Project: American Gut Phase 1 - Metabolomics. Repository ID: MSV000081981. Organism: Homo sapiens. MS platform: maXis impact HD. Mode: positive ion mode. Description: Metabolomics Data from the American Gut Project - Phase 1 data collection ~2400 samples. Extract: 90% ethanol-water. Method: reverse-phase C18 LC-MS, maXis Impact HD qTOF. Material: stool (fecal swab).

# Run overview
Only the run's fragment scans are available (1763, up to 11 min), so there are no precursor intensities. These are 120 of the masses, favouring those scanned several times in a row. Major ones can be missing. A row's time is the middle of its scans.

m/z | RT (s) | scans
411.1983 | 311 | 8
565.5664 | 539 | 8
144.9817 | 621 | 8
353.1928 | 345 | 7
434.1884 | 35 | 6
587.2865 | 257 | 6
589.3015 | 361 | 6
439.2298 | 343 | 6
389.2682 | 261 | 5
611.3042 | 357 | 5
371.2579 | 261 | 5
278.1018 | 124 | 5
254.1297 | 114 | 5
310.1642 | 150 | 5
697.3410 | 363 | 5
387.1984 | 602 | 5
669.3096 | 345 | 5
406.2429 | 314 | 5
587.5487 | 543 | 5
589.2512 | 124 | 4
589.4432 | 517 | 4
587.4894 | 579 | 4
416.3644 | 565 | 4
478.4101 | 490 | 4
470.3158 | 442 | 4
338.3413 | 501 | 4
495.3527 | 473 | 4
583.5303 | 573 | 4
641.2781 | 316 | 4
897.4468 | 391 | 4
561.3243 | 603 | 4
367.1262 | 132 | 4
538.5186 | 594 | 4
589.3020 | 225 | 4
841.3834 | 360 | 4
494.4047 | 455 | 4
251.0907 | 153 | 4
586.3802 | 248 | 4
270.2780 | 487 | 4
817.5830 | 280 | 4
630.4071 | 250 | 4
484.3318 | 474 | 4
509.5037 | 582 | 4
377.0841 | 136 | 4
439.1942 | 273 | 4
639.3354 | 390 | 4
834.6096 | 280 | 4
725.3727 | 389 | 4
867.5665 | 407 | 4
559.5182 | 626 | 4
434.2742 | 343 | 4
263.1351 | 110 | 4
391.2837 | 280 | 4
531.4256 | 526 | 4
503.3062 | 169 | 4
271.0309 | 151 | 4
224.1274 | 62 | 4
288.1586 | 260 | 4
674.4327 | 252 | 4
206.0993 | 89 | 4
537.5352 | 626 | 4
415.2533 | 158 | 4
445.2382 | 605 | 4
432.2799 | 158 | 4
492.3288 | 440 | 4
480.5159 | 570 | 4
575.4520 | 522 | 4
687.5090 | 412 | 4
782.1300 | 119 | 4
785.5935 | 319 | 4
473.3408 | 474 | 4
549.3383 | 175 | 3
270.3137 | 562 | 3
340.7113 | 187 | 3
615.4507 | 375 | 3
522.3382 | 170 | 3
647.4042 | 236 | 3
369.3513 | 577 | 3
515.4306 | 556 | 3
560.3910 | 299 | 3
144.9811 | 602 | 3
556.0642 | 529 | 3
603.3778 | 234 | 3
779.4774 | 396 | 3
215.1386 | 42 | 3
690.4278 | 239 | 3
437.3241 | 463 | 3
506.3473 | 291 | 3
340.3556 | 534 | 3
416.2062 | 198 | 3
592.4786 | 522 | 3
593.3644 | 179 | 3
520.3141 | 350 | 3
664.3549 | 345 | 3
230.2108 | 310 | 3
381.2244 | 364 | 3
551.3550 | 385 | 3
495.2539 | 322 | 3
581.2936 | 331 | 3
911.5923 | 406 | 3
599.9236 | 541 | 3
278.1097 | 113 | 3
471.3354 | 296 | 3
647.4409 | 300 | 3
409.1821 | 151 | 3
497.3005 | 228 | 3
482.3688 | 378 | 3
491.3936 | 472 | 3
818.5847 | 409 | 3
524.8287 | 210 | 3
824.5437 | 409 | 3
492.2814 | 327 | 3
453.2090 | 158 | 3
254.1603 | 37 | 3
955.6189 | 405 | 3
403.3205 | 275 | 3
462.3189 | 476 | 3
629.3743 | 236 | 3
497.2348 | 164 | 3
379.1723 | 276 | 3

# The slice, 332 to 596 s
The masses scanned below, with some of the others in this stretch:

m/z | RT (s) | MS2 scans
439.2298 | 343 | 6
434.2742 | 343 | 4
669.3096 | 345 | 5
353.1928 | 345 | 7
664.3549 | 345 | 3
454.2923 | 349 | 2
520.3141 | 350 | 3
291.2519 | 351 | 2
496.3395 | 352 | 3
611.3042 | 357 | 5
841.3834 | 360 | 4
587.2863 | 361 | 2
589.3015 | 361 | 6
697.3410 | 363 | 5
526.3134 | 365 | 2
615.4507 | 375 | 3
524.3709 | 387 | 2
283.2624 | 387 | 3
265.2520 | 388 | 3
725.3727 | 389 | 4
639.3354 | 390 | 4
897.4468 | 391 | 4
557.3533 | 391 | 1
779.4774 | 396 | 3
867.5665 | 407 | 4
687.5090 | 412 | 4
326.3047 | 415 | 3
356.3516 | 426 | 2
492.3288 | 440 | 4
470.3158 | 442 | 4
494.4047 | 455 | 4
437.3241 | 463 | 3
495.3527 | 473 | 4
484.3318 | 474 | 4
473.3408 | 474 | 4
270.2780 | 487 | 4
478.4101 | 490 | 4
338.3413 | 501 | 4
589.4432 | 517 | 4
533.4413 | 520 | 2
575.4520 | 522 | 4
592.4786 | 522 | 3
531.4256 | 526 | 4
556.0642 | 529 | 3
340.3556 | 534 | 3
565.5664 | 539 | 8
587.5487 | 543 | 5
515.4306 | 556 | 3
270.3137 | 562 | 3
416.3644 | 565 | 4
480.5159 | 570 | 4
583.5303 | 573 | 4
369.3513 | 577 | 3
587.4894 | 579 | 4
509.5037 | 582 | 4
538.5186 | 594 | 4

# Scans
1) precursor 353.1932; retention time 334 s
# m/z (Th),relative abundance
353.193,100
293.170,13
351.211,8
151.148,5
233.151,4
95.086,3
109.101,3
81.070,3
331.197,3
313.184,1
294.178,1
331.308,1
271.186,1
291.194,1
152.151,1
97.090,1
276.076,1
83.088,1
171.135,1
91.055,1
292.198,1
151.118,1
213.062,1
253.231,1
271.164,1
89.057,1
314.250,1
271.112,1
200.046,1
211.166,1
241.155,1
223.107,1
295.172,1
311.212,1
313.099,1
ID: Likely formula C17H30O6 ([M+Na]+, ion C17H30NaO6+).
Assigned peaks:
  81.070 C6H9+
  91.055 C7H7+
  95.086 C7H11+
  109.101 C8H13+
  151.148 C11H19+
  211.166 C11H24NaO2+
  233.151 C13H22NaO2+
  271.186 C13H28NaO4+ (loss of C4H2O2)
  293.170 C15H26NaO4+ (loss of C2H4O2)
  353.193 precursor
Candidates for C17H30O6 [M+Na]+, with the chance of each:
  (3,7-diacetyloxy-2,8-dimethylnonan-5-yl) acetate, CC(=O)OC(CC(OC(C)=O)C(C)C)CC(OC(C)=O)C(C)C (11%)
  2,2-bis(acetyloxymethyl)nonyl acetate, CCCCCCCC(COC(C)=O)(COC(C)=O)COC(C)=O (11%)
  other (78%)

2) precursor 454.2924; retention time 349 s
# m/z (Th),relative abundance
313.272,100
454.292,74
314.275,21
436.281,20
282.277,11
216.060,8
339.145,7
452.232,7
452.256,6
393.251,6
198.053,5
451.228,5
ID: lysophosphatidylethanolamine; LPE 16:0; C21H44NO7P; [M+H]+. The spectrum gives chain length, not branching or attachment site.
Assigned peaks:
  313.272 C19H37O3+
  436.281 C21H43NO6P+ (loss of H2O)
  454.292 precursor

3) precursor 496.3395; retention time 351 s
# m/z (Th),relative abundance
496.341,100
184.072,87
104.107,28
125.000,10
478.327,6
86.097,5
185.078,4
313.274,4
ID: LPC 16:0, C24H50NO7P, [M+H]+; lysophosphatidylcholine by its class-specific fragments.
Assigned peaks:
  86.097 C5H12N+
  104.107 C5H14NO+
  125.000 C2H6O4P+
  184.072 C5H15NO4P+
  313.274 C19H37O3+
  478.327 C24H49NO6P+ (loss of H2O)
  496.341 precursor

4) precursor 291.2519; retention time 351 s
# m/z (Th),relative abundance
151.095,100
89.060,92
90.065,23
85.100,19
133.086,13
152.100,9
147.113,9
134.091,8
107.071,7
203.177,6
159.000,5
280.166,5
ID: Likely formula C16H34O4 ([M+H]+, ion C16H35O4+). Likely class: Organooxygen compounds.
Assigned peaks:
  85.100 C6H13+
  151.095 C6H15O4+

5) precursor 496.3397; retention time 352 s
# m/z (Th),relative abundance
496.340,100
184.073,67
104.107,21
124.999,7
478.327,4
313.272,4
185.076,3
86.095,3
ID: Fragments are those of a lysophosphatidylcholine. Mass fits LPC 16:0, C24H50NO7P, as [M+H]+.
Assigned peaks:
  86.095 C5H12N+
  104.107 C5H14NO+
  124.999 C2H6O4P+
  184.073 C5H15NO4P+
  313.272 C19H37O3+
  478.327 C24H49NO6P+ (loss of H2O)
  496.340 precursor

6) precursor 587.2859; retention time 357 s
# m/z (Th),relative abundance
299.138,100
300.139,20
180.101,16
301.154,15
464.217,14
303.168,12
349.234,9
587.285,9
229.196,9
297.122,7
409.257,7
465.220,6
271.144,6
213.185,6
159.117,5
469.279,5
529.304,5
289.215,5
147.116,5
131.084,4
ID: Likely formula C33H38N4O6 ([M+H]+, ion C33H39N4O6+). Likely class: Tetrapyrroles and derivatives.
Assigned peaks:
  147.116 C11H15+
  159.117 C12H15+
  180.101 C10H14NO2+
  213.185 C13H25O2+
  271.144 C16H19N2O2+
  289.215 C19H29O2+
  297.122 C17H17N2O3+
  299.138 C17H19N2O3+
  301.154 C17H21N2O3+
  464.217 C26H30N3O5+
  587.285 precursor

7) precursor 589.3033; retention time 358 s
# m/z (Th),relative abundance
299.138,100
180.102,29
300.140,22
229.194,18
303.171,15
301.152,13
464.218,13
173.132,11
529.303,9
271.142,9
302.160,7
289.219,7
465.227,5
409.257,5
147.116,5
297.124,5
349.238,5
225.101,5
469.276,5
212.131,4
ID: Likely formula C33H40N4O6 ([M+H]+, ion C33H41N4O6+). Likely class: Tetrapyrroles and derivatives.
Assigned peaks:
  147.116 C11H15+
  173.132 C13H17+
  180.102 C10H14NO2+
  225.101 C14H13N2O+
  229.194 C17H25+
  271.142 C16H19N2O2+
  297.124 C17H17N2O3+
  299.138 C17H19N2O3+
  301.152 C14H23NO6+•
  302.160 C14H24NO6+
  303.171 C20H21N3+•
  465.227 C28H33O6+

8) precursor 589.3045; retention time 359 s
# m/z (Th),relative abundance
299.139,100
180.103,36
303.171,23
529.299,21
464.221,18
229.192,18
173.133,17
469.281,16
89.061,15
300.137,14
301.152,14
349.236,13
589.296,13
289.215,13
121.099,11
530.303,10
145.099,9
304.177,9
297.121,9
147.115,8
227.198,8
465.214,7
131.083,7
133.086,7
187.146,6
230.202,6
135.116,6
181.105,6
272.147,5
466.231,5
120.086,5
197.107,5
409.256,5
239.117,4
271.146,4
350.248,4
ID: Likely formula C33H40N4O6 ([M+H]+, ion C33H41N4O6+). Likely class: Tetrapyrroles and derivatives.
Assigned peaks:
  135.116 C10H15+
  173.133 C13H17+
  197.107 C13H13N2+
  239.117 C15H15N2O+
  271.146 C21H19+
  289.215 C19H29O2+
  297.121 C17H17N2O3+
  299.139 C17H19N2O3+
  300.137 C21H18NO+
  301.152 C14H23NO6+•
  303.171 C20H21N3+•
  350.248 C24H32NO+
  464.221 C31H30NO3+
  466.231 C26H32N3O5+

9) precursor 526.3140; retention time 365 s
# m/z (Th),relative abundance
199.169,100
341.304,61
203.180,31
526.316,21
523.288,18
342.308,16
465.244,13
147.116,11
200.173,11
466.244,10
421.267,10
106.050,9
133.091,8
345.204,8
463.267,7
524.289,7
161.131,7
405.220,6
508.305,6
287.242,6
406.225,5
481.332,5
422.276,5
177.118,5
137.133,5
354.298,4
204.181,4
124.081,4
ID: Composition C24H49NO9P+; not identified further. Likely class: Glycerophospholipids.
Assigned peaks:
  106.050 C3H8NO3+
  147.116 C11H15+
  161.131 C12H17+
  199.169 C12H23O2+
  203.180 C15H23+
  341.304 C21H41O3+
  354.298 C21H40NO3+
  526.316 precursor

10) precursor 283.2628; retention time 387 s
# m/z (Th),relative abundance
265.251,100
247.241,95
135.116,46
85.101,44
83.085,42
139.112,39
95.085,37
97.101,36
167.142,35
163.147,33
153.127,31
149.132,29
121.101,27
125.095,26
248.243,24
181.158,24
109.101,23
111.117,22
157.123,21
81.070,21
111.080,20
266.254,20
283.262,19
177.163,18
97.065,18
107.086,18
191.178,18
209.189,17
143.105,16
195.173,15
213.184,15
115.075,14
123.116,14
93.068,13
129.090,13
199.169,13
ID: Composition C18H35O2+; not identified further.
Assigned peaks:
  81.070 C6H9+
  83.085 C6H11+
  85.101 C6H13+
  95.085 C7H11+
  97.065 C6H9O+
  97.101 C7H13+
  107.086 C8H11+
  109.101 C8H13+
  111.080 C7H11O+
  111.117 C8H15+
  115.075 C6H11O2+
  121.101 C9H13+
  123.116 C9H15+
  129.090 C7H13O2+
  135.116 C10H15+
  139.112 C9H15O+
  143.105 C8H15O2+
  149.132 C11H17+
  153.127 C10H17O+
  167.142 C11H19O+
  181.158 C12H21O+
  199.169 C12H23O2+ (loss of C6H12)
  209.189 C14H25O+ (loss of C4H10O)
  213.184 C13H25O2+ (loss of C5H10)
  247.241 C18H31+ (loss of 2 H2O)
  265.251 C18H33O+ (loss of H2O)
  283.262 precursor

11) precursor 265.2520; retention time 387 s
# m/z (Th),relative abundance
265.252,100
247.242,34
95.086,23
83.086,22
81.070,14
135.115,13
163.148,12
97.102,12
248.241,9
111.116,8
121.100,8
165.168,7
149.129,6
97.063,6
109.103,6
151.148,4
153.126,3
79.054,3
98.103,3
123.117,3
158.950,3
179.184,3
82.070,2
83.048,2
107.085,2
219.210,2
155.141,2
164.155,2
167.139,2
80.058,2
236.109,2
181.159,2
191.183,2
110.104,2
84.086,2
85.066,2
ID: Composition C18H33O+; not identified further. Likely class: Fatty Acyls.
Assigned peaks:
  79.054 C6H7+
  81.070 C6H9+
  83.048 C5H7O+
  83.086 C6H11+
  95.086 C7H11+
  107.085 C8H11+
  111.116 C8H15+
  121.100 C9H13+
  123.117 C9H15+
  151.148 C11H19+
  153.126 C10H17O+
  163.148 C12H19+
  181.159 C12H21O+ (loss of C6H12)
  219.210 C16H27+ (loss of C2H6O)
  247.242 C18H31+ (loss of H2O)
  265.252 precursor

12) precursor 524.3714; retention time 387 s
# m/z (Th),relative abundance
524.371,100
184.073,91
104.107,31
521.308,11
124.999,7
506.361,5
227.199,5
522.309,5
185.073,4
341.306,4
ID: LPC 18:0, C26H54NO7P, [M+H]+; lysophosphatidylcholine by its class-specific fragments.
Assigned peaks:
  104.107 C5H14NO+
  124.999 C2H6O4P+
  184.073 C5H15NO4P+
  227.199 C14H27O2+
  506.361 C26H53NO6P+ (loss of H2O)
  524.371 precursor

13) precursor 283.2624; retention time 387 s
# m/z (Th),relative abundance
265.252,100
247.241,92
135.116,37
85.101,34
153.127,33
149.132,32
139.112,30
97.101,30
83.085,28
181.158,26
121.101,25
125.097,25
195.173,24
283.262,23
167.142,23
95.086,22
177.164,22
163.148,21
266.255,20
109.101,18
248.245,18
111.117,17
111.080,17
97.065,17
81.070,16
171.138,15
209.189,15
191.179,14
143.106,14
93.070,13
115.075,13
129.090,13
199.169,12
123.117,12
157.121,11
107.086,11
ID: Composition C18H35O2+; not identified further.
Assigned peaks:
  81.070 C6H9+
  83.085 C6H11+
  85.101 C6H13+
  93.070 C7H9+
  95.086 C7H11+
  97.065 C6H9O+
  97.101 C7H13+
  107.086 C8H11+
  109.101 C8H13+
  111.080 C7H11O+
  111.117 C8H15+
  115.075 C6H11O2+
  121.101 C9H13+
  123.117 C9H15+
  125.097 C8H13O+
  129.090 C7H13O2+
  135.116 C10H15+
  139.112 C9H15O+
  143.106 C8H15O2+
  149.132 C11H17+
  153.127 C10H17O+
  157.121 C9H17O2+
  167.142 C11H19O+
  171.138 C10H19O2+
  181.158 C12H21O+
  195.173 C13H23O+ (loss of C5H12O)
  199.169 C12H23O2+ (loss of C6H12)
  209.189 C14H25O+ (loss of C4H10O)
  247.241 C18H31+ (loss of 2 H2O)
  265.252 C18H33O+ (loss of H2O)
  283.262 precursor

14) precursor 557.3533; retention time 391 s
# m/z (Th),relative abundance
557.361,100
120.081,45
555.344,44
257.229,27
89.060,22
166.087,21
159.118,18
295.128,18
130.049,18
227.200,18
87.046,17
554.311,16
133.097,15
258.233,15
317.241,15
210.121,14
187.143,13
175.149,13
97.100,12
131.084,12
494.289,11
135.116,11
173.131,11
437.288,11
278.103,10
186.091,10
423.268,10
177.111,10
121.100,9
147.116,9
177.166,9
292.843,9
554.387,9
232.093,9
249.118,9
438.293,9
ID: Low-mass fragments fit 173.131 C13H17+, 147.116 C11H15+, 135.116 C10H15+, 130.049 C5H8NO3+, 121.100 C9H13+, 97.100 C7H13+, 89.060 C4H9O2+. Commonly read as 89.060 (polyethylene glycol unit), though other structures fit. No confident formula. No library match.

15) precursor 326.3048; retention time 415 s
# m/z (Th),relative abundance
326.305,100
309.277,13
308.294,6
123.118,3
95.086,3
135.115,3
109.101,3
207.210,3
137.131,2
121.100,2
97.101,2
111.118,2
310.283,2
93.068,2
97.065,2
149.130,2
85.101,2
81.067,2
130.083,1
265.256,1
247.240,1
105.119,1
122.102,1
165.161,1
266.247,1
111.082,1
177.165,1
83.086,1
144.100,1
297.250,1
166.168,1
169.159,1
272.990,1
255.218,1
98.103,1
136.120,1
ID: Composition C20H40NO2+; not identified further.
Assigned peaks:
  85.101 C6H13+
  97.065 C6H9O+
  97.101 C7H13+
  109.101 C8H13+
  121.100 C9H13+
  137.131 C10H17+
  169.159 C11H21O+
  207.210 C15H27+
  266.247 C17H32NO+ (loss of C3H8O)
  308.294 C20H38NO+ (loss of H2O)
  309.277 C20H37O2+ (loss of NH3)
  326.305 precursor

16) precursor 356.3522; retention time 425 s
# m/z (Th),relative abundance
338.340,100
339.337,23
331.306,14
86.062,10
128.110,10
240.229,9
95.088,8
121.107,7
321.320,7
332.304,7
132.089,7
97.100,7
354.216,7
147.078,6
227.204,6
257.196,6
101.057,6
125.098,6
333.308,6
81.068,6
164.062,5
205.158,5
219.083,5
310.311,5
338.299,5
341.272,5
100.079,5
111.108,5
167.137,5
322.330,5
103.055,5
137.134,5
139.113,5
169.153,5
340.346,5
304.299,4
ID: Composition C22H46NO2+; not identified further.
Assigned peaks:
  304.299 C21H38N+
  338.340 C22H44NO+ (loss of H2O)

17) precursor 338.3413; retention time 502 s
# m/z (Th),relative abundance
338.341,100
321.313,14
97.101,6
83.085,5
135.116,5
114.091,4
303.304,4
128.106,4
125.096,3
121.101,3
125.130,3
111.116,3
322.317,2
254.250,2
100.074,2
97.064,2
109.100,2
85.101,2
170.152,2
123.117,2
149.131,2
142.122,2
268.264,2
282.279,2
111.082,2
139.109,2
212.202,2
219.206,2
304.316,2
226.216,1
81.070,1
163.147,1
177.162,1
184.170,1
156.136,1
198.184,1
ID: Likely formula C22H43NO ([M+H]+, ion C22H44NO+). Likely class: Fatty Acyls.
Assigned peaks:
  81.070 C6H9+
  83.085 C6H11+
  85.101 C6H13+
  97.064 C6H9O+
  97.101 C7H13+
  109.100 C8H13+
  111.116 C8H15+
  114.091 C6H12NO+
  121.101 C9H13+
  123.117 C9H15+
  125.096 C8H13O+
  135.116 C10H15+
  142.122 C8H16NO+
  163.147 C12H19+
  184.170 C11H22NO+
  198.184 C12H24NO+
  226.216 C14H28NO+
  268.264 C17H34NO+ (loss of C5H10)
  282.279 C18H36NO+ (loss of C4H8)
  303.304 C22H39+ (loss of H2O + NH3)
  321.313 C22H41O+ (loss of NH3)
  338.341 precursor

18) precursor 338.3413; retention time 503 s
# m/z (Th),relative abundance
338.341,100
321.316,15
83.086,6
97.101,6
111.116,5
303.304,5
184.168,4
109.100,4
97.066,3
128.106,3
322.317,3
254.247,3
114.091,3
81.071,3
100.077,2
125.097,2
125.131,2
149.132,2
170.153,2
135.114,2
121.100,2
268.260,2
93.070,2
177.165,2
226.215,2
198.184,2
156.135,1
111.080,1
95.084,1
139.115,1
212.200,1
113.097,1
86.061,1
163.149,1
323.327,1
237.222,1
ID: Likely formula C22H43NO ([M+H]+, ion C22H44NO+). Likely class: Fatty Acyls.
Assigned peaks:
  83.086 C6H11+
  93.070 C7H9+
  97.101 C7H13+
  109.100 C8H13+
  111.080 C7H11O+
  111.116 C8H15+
  113.097 C7H13O+
  114.091 C6H12NO+
  121.100 C9H13+
  128.106 C7H14NO+
  149.132 C11H17+
  170.153 C10H20NO+
  184.168 C11H22NO+
  198.184 C12H24NO+
  212.200 C13H26NO+
  226.215 C14H28NO+
  254.247 C16H32NO+ (loss of C6H12)
  303.304 C22H39+ (loss of H2O + NH3)
  321.316 C22H41O+ (loss of NH3)
  338.341 precursor

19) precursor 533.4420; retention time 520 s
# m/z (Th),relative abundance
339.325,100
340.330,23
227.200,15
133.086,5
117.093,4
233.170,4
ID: Likely formula C30H60O7 ([M+H]+, ion C30H61O7+).
Assigned peaks:
  227.200 C14H27O2+
  339.325 C22H43O2+
Candidates for C30H60O7 [M+H]+, with the chance of each:
  CCCCCCCCCCCCCCCCCCCC(=O)OCCOCCOCCOCCOCCO (in silico) (15%)
  other (85%)

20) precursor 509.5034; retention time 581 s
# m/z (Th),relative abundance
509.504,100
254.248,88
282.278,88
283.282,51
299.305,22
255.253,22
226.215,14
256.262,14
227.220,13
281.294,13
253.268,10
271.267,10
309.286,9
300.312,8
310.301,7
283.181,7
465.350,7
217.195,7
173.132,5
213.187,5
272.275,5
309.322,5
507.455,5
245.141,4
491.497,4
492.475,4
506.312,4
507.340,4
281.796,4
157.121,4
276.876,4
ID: Likely formula C32H64N2O2 ([M+H]+, ion C32H65N2O2+). Likely class: Fatty Acyls.
Assigned peaks:
  173.132 C13H17+
  217.195 C16H25+
  226.215 C14H28NO+
  254.248 C16H32NO+
  256.262 C16H34NO+
  281.294 C18H37N2+
  282.278 C18H36NO+
  299.305 C18H39N2O+
  492.475 C32H62NO2+ (loss of NH3)
  509.504 precursor
Candidates for C32H64N2O2 [M+H]+, with the chance of each:
  N-[2-(tetradecanoylamino)ethyl]hexadecanamide, CCCCCCCCCCCCCCCC(=O)NCCNC(=O)CCCCCCCCCCCCC (50%)
  other (50%)

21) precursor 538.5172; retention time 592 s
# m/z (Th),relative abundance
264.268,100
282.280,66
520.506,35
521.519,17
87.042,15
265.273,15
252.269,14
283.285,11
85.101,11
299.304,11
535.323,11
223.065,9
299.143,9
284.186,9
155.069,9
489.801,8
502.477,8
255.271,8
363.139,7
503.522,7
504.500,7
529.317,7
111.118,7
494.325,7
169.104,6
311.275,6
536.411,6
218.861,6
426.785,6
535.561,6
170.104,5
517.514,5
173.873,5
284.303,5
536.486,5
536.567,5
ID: Level 3: Cer 18:1;O2/16:0 | C34H67NO3 | [M+H]+.
Assigned peaks:
  85.101 C6H13+
  264.268 C18H34N+
  520.506 C34H66NO2+ (loss of H2O)

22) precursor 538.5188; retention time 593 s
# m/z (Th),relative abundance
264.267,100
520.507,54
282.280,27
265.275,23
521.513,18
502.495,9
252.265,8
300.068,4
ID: ceramide; Cer 18:1;O2/16:0; C34H67NO3; [M+H]+.
Assigned peaks:
  264.267 C18H34N+
  282.280 C18H36NO+
  502.495 C34H64NO+ (loss of 2 H2O)
  520.507 C34H66NO2+ (loss of H2O)

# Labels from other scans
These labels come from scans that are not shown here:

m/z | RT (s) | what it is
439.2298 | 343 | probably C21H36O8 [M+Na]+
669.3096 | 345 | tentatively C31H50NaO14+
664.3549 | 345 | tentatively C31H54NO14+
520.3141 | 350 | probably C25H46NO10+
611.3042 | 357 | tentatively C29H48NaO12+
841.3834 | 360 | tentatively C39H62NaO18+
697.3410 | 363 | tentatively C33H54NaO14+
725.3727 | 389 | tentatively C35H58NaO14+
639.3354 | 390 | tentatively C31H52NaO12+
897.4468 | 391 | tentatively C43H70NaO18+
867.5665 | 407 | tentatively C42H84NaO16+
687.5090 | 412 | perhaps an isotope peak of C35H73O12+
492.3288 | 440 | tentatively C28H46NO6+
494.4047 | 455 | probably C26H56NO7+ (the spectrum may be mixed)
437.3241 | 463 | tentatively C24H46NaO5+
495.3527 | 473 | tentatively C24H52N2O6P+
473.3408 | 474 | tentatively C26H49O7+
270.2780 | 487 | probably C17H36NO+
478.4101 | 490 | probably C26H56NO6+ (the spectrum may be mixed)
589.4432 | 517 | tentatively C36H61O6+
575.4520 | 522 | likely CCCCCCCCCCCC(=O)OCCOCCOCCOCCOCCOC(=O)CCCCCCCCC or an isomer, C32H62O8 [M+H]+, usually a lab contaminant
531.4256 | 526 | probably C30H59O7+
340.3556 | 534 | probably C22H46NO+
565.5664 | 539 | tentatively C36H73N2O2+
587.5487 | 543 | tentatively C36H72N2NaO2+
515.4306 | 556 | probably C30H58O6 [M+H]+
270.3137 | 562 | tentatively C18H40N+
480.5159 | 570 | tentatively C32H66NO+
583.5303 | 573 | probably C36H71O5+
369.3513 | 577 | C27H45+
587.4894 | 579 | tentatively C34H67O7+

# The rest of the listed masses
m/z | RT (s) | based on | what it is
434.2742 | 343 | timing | probably [M+NH4]+ of the molecule that gives 439.2298 (C21H36O8)
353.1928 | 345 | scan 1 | probably C17H30O6 [M+Na]+
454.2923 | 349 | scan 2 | LPE 16:0, C21H44NO7P [M+H]+
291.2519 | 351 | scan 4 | probably C16H34O4 [M+H]+
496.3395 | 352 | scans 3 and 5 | LPC 16:0, C24H50NO7P [M+H]+
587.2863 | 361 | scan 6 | probably C33H38N4O6 [M+H]+
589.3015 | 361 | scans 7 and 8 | probably C33H40N4O6 [M+H]+
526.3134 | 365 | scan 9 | C24H49NO9P+
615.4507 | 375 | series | likely an ethoxylated polymer, one of a series with steps of C2H4O
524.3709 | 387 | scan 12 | LPC 18:0, C26H54NO7P [M+H]+
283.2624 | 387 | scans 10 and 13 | C18H35O2+
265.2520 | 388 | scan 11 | C18H33O+
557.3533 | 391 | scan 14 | unlabelled
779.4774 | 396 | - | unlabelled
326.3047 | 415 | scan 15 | C20H40NO2+
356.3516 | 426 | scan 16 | C22H46NO2+
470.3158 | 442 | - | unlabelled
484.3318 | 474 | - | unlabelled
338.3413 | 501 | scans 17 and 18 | probably C22H43NO [M+H]+
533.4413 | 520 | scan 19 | probably C30H60O7 [M+H]+
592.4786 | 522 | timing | probably [M+NH4]+ of the molecule that gives 575.4520 (C32H62O8), usually a lab contaminant
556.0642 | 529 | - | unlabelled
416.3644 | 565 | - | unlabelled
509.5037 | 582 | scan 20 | probably C32H64N2O2 [M+H]+
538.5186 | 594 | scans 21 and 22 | Cer 18:1;O2/16:0, C34H67NO3 [M+H]+

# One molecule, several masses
- At 343 s, 2 masses probably come from one molecule, C21H36O8: 439.2298 [M+Na]+ and 434.2742 [M+NH4]+.
- At 522 s, 2 masses probably come from one molecule, likely CCCCCCCCCCCC(=O)OCCOCCOCCOCCOCCOC(=O)CCCCCCCCC or an isomer (C32H62O8), usually a lab contaminant: 575.4520 [M+H]+ and 592.4786 [M+NH4]+.